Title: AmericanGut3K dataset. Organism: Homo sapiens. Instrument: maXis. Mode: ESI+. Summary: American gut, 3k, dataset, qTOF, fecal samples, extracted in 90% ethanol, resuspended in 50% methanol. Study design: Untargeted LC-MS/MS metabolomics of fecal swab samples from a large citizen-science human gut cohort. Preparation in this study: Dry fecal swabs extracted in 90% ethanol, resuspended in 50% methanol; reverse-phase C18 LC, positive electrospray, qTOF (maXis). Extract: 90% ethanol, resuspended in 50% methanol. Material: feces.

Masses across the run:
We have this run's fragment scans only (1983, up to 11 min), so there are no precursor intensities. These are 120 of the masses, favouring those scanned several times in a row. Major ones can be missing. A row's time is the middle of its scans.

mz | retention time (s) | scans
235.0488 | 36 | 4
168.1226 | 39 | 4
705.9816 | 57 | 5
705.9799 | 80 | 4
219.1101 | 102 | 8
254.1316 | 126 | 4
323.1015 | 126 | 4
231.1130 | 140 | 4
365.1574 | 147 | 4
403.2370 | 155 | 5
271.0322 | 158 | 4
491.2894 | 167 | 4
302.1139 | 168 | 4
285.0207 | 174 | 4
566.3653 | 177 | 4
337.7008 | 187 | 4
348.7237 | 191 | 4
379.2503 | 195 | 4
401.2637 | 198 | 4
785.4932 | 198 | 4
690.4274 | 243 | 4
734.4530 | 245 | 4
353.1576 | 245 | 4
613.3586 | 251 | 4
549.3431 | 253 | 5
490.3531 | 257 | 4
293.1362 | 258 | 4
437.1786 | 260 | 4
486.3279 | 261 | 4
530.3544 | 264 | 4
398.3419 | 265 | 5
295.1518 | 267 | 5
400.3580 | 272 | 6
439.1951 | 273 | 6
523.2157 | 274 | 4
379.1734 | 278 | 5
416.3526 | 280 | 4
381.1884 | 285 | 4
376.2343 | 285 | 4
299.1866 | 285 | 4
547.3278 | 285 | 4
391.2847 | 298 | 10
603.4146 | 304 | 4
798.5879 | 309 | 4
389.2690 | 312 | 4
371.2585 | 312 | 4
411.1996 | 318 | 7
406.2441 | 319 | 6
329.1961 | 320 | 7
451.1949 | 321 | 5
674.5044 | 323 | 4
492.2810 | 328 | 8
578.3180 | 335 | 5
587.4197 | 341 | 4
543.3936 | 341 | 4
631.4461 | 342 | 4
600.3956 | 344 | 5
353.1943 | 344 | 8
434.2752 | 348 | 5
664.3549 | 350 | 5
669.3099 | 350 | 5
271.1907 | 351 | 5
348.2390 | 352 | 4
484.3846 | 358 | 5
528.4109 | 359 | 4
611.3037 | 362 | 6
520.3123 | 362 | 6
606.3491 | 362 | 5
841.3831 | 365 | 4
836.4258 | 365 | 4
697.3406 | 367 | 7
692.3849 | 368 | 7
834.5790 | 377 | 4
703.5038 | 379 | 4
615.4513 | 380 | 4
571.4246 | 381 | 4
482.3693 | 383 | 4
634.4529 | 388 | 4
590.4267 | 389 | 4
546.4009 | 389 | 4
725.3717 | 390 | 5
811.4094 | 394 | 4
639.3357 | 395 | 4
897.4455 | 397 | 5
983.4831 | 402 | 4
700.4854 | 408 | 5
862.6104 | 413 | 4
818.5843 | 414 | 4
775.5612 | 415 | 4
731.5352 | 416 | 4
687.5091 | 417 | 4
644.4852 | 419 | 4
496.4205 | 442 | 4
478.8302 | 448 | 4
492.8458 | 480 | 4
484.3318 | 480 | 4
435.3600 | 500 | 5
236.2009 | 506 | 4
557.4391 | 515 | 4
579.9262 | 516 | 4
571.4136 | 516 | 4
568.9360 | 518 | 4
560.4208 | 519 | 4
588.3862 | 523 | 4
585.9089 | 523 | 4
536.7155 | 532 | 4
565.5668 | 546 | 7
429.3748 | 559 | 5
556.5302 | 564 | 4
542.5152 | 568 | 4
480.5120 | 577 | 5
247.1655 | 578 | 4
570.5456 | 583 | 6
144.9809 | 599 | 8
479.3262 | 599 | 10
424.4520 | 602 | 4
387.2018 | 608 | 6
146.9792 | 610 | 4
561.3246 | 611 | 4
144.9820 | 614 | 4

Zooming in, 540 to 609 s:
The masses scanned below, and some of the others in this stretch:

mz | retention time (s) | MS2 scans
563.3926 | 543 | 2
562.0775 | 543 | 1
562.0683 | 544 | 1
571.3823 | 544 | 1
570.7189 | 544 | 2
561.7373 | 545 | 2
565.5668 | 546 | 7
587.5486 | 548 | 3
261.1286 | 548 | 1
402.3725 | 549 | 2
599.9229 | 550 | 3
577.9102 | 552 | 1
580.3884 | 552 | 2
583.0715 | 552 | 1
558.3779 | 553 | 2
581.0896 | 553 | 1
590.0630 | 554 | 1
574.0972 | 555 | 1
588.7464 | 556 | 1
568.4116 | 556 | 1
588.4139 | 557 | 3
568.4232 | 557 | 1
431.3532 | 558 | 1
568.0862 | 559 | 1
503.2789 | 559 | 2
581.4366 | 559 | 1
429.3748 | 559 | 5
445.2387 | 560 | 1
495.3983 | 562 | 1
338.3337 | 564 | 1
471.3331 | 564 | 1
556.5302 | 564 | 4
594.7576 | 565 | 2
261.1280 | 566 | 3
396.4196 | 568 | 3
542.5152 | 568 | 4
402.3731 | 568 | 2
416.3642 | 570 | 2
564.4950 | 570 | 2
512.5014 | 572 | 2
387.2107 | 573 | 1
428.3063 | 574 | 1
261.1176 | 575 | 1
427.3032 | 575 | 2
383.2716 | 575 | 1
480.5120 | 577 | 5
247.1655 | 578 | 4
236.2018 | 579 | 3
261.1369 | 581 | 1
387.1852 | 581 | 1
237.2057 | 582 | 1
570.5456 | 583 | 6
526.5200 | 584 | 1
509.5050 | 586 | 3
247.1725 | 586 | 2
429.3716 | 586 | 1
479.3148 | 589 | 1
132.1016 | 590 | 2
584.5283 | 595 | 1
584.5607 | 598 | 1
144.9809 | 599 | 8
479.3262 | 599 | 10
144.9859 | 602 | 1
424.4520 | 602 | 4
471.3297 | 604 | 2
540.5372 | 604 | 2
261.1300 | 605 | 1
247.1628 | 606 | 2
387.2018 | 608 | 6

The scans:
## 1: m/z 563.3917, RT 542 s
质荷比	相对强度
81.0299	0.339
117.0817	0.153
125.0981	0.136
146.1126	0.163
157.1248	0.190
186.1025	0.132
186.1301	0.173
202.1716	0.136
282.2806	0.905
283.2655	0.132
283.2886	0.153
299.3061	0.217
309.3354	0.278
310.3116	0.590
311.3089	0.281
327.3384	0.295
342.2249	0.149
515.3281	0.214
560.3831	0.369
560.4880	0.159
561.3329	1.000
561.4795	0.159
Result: Best ion formula, uncertain: C33H55O7+. A better scan would help confirm this. Some main peaks are unassigned, so the spectrum may be mixed.

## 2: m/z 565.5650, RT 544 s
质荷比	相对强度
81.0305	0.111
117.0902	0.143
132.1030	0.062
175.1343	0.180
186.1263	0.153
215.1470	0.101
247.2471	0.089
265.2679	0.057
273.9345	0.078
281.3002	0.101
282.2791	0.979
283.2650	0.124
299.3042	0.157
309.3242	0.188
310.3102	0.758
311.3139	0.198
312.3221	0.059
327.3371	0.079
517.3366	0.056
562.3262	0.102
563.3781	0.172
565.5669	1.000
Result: Best ion formula, uncertain: C36H73N2O2+.
Chance of each structure for C36H72N2O2 [M+H]+:
N-[2-(hexadecanoylamino)ethyl]octadecanamide, CCCCCCCCCCCCCCCCCC(=O)NCCNC(=O)CCCCCCCCCCCCCCC: 0.29
N-[4-(hexadecanoylamino)butyl]hexadecanamide, CCCCCCCCCCCCCCCC(=O)NCCCCNC(=O)CCCCCCCCCCCCCCC: 0.05
not listed: 0.66
Peaks:
117.0902: C6H13O2+
175.1343: C12H17N+•
282.2791: C18H36NO+
299.3042: C18H39N2O+
309.3242: C20H41N2+
310.3102: C20H40NO+
327.3371: C20H43N2O+
565.5669: C36H73N2O2+ (precursor)

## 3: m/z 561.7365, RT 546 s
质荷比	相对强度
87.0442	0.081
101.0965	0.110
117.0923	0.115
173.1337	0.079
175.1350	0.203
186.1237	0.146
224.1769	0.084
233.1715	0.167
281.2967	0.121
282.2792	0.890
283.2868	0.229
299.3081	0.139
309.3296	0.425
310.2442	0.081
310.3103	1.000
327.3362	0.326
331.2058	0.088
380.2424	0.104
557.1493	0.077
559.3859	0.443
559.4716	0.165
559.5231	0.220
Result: Fragments with one fitting formula: 101.0965 C6H13O+, 87.0442 C4H7O2+. Formula: undetermined. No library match.

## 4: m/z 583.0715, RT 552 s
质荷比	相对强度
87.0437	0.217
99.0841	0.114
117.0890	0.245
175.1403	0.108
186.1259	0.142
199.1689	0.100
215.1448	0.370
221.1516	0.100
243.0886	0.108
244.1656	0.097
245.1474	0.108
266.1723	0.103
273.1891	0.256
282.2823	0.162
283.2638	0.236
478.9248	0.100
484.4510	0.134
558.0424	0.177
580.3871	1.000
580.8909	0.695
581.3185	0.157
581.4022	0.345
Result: Fragments with one fitting formula: 87.0437 C4H7O2+. Formula: undetermined. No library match.

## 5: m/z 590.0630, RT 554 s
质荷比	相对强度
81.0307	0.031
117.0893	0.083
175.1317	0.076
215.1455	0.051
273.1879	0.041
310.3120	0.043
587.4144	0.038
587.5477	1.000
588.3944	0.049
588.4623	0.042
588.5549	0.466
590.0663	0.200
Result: Likely inorganic or metal-containing ion.

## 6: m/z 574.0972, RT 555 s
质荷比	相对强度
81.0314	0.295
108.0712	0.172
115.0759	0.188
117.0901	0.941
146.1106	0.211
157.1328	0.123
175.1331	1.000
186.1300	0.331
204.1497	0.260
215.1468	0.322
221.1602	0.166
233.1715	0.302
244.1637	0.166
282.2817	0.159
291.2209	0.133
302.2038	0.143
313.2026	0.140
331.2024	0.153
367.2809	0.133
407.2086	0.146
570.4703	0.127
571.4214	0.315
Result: Fragments with one fitting formula: 115.0759 C6H11O2+. Formula: undetermined. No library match.

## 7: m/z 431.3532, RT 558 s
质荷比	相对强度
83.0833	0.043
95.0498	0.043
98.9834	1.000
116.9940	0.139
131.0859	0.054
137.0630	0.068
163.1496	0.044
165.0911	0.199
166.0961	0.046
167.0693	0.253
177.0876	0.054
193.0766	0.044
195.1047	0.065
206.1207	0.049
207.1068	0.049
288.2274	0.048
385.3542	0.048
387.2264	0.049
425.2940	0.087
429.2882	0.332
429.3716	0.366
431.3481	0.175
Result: Best ion formula, uncertain: C28H47O3+. A better scan would help confirm this. Some main peaks are unassigned, so the spectrum may be mixed.

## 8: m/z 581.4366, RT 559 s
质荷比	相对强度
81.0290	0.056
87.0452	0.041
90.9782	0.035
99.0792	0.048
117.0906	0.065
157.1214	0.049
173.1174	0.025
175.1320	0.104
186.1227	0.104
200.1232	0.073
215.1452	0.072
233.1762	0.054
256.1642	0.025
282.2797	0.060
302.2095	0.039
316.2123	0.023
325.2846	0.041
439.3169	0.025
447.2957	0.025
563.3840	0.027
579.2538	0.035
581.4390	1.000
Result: Best ion formula, uncertain: C32H62NaO7+. A better scan would help confirm this.

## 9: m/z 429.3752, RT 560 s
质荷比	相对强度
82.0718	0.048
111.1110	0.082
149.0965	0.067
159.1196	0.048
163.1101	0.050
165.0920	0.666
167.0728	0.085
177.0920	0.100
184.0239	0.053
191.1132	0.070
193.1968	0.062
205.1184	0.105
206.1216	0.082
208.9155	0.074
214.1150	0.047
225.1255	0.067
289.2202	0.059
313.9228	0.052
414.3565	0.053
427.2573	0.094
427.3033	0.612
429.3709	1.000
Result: The ion is C29H49O2+. A better scan would help confirm this.

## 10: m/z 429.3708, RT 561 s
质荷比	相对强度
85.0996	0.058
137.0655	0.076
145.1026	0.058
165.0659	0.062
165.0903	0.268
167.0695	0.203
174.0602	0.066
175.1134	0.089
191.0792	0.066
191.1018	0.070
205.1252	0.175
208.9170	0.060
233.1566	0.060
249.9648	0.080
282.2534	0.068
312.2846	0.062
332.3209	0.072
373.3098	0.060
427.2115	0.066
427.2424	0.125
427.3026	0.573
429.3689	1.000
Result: The ion is C29H49O2+. A better scan would help confirm this.

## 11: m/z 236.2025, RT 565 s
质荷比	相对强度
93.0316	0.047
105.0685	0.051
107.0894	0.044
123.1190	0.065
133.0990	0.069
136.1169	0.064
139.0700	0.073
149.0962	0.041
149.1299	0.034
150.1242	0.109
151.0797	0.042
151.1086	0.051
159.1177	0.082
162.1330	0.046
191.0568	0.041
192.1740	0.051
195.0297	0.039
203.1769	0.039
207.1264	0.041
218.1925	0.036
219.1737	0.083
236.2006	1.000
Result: The ion is C15H26NO+. A better scan would help confirm this.

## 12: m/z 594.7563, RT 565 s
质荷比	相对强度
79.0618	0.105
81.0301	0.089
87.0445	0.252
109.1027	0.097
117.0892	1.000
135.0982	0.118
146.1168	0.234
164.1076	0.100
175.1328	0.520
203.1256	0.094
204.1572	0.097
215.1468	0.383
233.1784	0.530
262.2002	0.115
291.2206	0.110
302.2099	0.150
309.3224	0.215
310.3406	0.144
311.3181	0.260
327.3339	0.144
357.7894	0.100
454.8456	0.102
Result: Fragments with one fitting formula: 164.1076 C10H14NO+, 87.0445 C4H7O2+. Formula: undetermined. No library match.

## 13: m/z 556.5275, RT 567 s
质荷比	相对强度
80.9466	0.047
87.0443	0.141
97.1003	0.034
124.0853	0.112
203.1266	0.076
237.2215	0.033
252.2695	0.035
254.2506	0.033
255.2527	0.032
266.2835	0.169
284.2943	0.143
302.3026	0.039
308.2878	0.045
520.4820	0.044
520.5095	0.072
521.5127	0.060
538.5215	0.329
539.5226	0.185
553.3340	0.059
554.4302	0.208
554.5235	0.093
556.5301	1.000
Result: A weak lead: Cer 34:0;O3, C34H69NO4, [M+H]+.
Peaks:
87.0443: C4H7O2+
97.1003: C7H13+
203.1266: C10H19O4+
237.2215: C16H29O+
252.2695: C17H34N+
266.2835: C18H36N+
284.2943: C18H38NO+
520.5095: C34H66NO2+ (2 H2O lost)
538.5215: C34H68NO3+ (H2O lost)
556.5301: C34H70NO4+ (precursor)

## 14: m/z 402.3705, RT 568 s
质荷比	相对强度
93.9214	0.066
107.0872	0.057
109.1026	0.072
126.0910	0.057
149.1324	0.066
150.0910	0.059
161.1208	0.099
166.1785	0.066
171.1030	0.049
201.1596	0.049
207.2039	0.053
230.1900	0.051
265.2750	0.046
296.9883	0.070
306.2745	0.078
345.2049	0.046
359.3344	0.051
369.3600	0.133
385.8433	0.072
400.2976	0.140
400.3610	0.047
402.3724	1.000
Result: Best ion formula, uncertain: C27H48NO+. A better scan would help confirm this.

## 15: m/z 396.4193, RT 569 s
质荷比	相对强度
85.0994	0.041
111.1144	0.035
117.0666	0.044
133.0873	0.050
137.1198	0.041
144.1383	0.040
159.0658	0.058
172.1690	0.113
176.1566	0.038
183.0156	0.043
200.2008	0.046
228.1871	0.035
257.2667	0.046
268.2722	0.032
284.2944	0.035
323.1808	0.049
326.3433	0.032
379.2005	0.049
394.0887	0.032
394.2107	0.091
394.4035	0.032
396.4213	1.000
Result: Best ion formula, uncertain: C26H54NO+.

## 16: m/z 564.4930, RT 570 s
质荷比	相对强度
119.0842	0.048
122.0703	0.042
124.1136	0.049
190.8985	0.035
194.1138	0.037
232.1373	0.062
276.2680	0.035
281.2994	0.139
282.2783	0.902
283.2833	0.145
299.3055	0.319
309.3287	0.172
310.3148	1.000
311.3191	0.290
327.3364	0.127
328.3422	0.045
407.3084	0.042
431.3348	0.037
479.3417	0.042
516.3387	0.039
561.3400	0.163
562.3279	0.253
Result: Best ion formula, uncertain: C33H67NNaO4+. Another ion of the same compound would help confirm this. Some main peaks are unassigned, so the spectrum may be mixed.

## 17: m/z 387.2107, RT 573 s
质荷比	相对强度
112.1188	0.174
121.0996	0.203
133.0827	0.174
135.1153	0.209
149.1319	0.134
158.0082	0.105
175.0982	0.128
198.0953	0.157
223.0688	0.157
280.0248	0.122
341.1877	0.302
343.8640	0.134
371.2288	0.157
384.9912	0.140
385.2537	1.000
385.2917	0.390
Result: Best ion formula, uncertain: C22H31N2O2S+. A better scan would help confirm this.

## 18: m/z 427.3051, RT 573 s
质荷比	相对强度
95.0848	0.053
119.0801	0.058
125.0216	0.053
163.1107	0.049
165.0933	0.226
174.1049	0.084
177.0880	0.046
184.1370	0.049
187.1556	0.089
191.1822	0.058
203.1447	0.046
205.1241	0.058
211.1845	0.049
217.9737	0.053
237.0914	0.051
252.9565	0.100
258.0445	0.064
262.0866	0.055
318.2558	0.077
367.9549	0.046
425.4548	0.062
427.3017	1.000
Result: Best ion formula, uncertain: C22H44NaO6+. A better scan would help confirm this.

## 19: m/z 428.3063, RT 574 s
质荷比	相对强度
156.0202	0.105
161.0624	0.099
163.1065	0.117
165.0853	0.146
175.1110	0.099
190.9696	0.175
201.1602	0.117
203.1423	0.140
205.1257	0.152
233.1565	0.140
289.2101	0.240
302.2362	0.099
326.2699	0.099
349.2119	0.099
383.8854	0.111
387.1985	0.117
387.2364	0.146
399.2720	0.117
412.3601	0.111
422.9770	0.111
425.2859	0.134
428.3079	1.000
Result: Best ion formula, uncertain: C22H44NaO6+. The selected precursor is its M+1 isotope peak.

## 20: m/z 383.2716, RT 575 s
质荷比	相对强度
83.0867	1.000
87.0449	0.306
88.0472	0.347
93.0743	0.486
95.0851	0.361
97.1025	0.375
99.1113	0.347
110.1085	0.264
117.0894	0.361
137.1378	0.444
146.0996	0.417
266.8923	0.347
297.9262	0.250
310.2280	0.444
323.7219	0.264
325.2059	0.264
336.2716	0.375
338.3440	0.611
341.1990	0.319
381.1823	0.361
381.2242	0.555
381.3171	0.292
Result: Fragments with one fitting formula: 95.0851 C7H11+, 87.0449 C4H7O2+. Formula: undetermined. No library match.

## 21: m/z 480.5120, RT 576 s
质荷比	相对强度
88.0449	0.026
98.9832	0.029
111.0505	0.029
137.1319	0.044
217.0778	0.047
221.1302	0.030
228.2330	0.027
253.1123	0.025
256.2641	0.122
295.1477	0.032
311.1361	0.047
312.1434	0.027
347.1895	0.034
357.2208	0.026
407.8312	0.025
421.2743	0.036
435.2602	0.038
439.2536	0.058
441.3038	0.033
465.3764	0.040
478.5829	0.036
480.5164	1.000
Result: Best ion formula, uncertain: C32H66NO+. A better scan would help confirm this.

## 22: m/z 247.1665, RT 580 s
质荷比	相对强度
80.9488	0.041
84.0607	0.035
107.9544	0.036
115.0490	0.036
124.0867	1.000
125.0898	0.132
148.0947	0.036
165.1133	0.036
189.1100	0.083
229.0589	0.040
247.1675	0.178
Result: The ion is C12H19N6+. A better scan would help confirm this.
Peaks:
124.0867: C6H10N3+ (C6H9N3 lost)
247.1675: C12H19N6+ (precursor)

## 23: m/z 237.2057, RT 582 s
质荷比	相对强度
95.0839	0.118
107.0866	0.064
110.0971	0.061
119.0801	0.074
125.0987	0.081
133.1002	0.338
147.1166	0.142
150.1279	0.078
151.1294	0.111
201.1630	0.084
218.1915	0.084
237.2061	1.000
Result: Best ion formula, uncertain: C15H26NO+. The selected precursor is its M+1 isotope peak.

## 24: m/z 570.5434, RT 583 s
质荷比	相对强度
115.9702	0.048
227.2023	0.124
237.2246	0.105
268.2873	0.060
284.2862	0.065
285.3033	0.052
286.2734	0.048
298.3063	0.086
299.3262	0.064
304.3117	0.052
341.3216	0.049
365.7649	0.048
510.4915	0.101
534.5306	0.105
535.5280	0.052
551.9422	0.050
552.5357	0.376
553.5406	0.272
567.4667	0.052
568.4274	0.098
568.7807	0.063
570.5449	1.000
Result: Best ion formula, uncertain: C35H72NO4+.

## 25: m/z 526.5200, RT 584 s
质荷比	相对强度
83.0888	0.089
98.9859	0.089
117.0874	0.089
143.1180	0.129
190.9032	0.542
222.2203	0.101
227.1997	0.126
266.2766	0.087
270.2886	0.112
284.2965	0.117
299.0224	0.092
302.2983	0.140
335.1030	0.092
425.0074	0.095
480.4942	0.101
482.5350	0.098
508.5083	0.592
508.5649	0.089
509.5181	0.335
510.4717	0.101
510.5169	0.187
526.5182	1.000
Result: Best ion formula, uncertain: C33H68NO3+.

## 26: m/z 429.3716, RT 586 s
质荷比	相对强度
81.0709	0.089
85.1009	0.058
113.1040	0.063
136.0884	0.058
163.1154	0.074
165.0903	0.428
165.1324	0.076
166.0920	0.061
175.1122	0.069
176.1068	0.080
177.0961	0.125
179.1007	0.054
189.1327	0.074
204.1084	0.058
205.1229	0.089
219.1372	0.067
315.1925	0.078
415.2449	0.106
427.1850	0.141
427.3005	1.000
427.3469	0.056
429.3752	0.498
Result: The ion is C29H49O2+. A better scan would help confirm this.

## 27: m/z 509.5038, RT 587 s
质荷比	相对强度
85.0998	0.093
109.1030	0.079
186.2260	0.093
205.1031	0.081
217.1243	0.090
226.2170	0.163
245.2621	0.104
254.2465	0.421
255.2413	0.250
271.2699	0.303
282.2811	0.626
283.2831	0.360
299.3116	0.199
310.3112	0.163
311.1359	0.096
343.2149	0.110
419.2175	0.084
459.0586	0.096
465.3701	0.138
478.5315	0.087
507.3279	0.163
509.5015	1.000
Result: Best ion formula, uncertain: C32H65N2O2+. A better scan would help confirm this.

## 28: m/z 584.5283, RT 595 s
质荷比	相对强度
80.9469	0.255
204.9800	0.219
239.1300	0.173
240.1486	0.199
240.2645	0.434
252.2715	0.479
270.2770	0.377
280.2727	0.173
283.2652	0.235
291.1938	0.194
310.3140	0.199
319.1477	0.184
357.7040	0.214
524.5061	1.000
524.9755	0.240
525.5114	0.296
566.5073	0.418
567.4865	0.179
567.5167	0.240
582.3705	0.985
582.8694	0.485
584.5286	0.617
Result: Losses from the precursor: C2H4O2 to 524.5061. Formula: undetermined. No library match.

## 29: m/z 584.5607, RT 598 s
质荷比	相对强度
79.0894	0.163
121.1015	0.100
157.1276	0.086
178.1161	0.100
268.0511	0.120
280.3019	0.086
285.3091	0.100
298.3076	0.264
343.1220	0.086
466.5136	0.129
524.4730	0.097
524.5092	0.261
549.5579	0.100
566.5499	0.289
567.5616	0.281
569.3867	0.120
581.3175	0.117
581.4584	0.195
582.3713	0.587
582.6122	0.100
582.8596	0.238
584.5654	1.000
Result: Losses from the precursor: H2O to 566.5499. Fragments with one fitting formula: 121.1015 C9H13+. Formula: undetermined. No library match.

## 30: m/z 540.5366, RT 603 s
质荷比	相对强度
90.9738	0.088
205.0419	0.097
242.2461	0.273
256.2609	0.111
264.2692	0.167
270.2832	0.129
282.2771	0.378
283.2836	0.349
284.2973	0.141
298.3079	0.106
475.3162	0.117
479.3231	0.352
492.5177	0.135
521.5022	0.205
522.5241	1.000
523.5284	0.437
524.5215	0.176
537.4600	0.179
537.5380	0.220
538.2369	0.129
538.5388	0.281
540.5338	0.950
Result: The ion is C34H70NO3+.

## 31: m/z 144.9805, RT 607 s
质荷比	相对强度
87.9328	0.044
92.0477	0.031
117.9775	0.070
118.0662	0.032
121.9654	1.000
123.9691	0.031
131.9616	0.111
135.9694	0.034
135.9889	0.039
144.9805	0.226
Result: Likely inorganic or metal-containing ion.

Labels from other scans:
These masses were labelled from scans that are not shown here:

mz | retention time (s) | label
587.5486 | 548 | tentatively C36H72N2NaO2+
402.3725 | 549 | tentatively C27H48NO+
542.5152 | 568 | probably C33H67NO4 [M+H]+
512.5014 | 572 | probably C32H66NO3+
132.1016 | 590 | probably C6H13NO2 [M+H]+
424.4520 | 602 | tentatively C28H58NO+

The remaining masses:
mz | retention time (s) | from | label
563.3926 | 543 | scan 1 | tentatively C33H55O7+ (the spectrum may be mixed)
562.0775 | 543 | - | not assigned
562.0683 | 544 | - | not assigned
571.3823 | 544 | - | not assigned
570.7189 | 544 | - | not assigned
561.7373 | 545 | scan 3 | not assigned
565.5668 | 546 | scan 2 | tentatively C36H73N2O2+
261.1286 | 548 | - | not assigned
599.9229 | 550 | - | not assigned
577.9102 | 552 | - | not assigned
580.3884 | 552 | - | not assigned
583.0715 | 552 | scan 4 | not assigned
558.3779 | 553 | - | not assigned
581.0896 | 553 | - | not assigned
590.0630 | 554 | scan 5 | probably an inorganic or metal-containing ion
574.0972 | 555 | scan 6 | not assigned
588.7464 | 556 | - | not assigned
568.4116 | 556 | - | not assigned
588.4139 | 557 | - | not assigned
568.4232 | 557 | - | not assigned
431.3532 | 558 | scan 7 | tentatively C28H47O3+ (the spectrum may be mixed)
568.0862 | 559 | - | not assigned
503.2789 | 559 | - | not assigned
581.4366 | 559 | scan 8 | tentatively C32H62NaO7+
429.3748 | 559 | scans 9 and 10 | probably C29H49O2+
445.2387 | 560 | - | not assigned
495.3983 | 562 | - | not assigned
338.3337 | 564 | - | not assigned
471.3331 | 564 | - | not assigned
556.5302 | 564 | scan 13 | tentatively Cer 34:0;O3, C34H69NO4 [M+H]+
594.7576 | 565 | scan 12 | not assigned
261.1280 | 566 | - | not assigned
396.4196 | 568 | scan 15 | tentatively C26H54NO+
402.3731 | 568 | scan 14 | tentatively C27H48NO+
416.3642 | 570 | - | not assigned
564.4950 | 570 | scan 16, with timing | probably [M+Na]+ of the molecule that gives 542.5152 (C33H67NO4)
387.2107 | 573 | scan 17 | tentatively C22H31N2O2S+
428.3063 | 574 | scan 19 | perhaps an isotope peak of C22H44NaO6+
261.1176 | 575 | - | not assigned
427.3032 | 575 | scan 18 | tentatively C22H44NaO6+
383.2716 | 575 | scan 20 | not assigned
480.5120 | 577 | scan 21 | tentatively C32H66NO+
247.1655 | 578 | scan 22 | probably C12H19N6+
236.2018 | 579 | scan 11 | probably C15H26NO+
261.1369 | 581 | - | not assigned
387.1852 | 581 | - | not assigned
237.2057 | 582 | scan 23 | perhaps an isotope peak of C15H26NO+
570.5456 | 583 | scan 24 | tentatively C35H72NO4+
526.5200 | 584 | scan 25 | tentatively C33H68NO3+
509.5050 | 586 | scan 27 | tentatively C32H65N2O2+
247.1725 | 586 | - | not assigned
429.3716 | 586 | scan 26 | probably C29H49O2+
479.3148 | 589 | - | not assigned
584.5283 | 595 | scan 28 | not assigned
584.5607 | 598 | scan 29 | not assigned
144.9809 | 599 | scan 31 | probably an inorganic or metal-containing ion
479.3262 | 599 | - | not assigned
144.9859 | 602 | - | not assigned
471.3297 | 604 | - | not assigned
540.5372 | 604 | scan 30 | probably C34H70NO3+
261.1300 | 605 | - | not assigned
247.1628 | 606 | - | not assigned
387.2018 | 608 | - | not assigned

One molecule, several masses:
- At 568 s, 2 masses probably come from one molecule, C33H67NO4: 542.5152 [M+H]+ and 564.4950 [M+Na]+.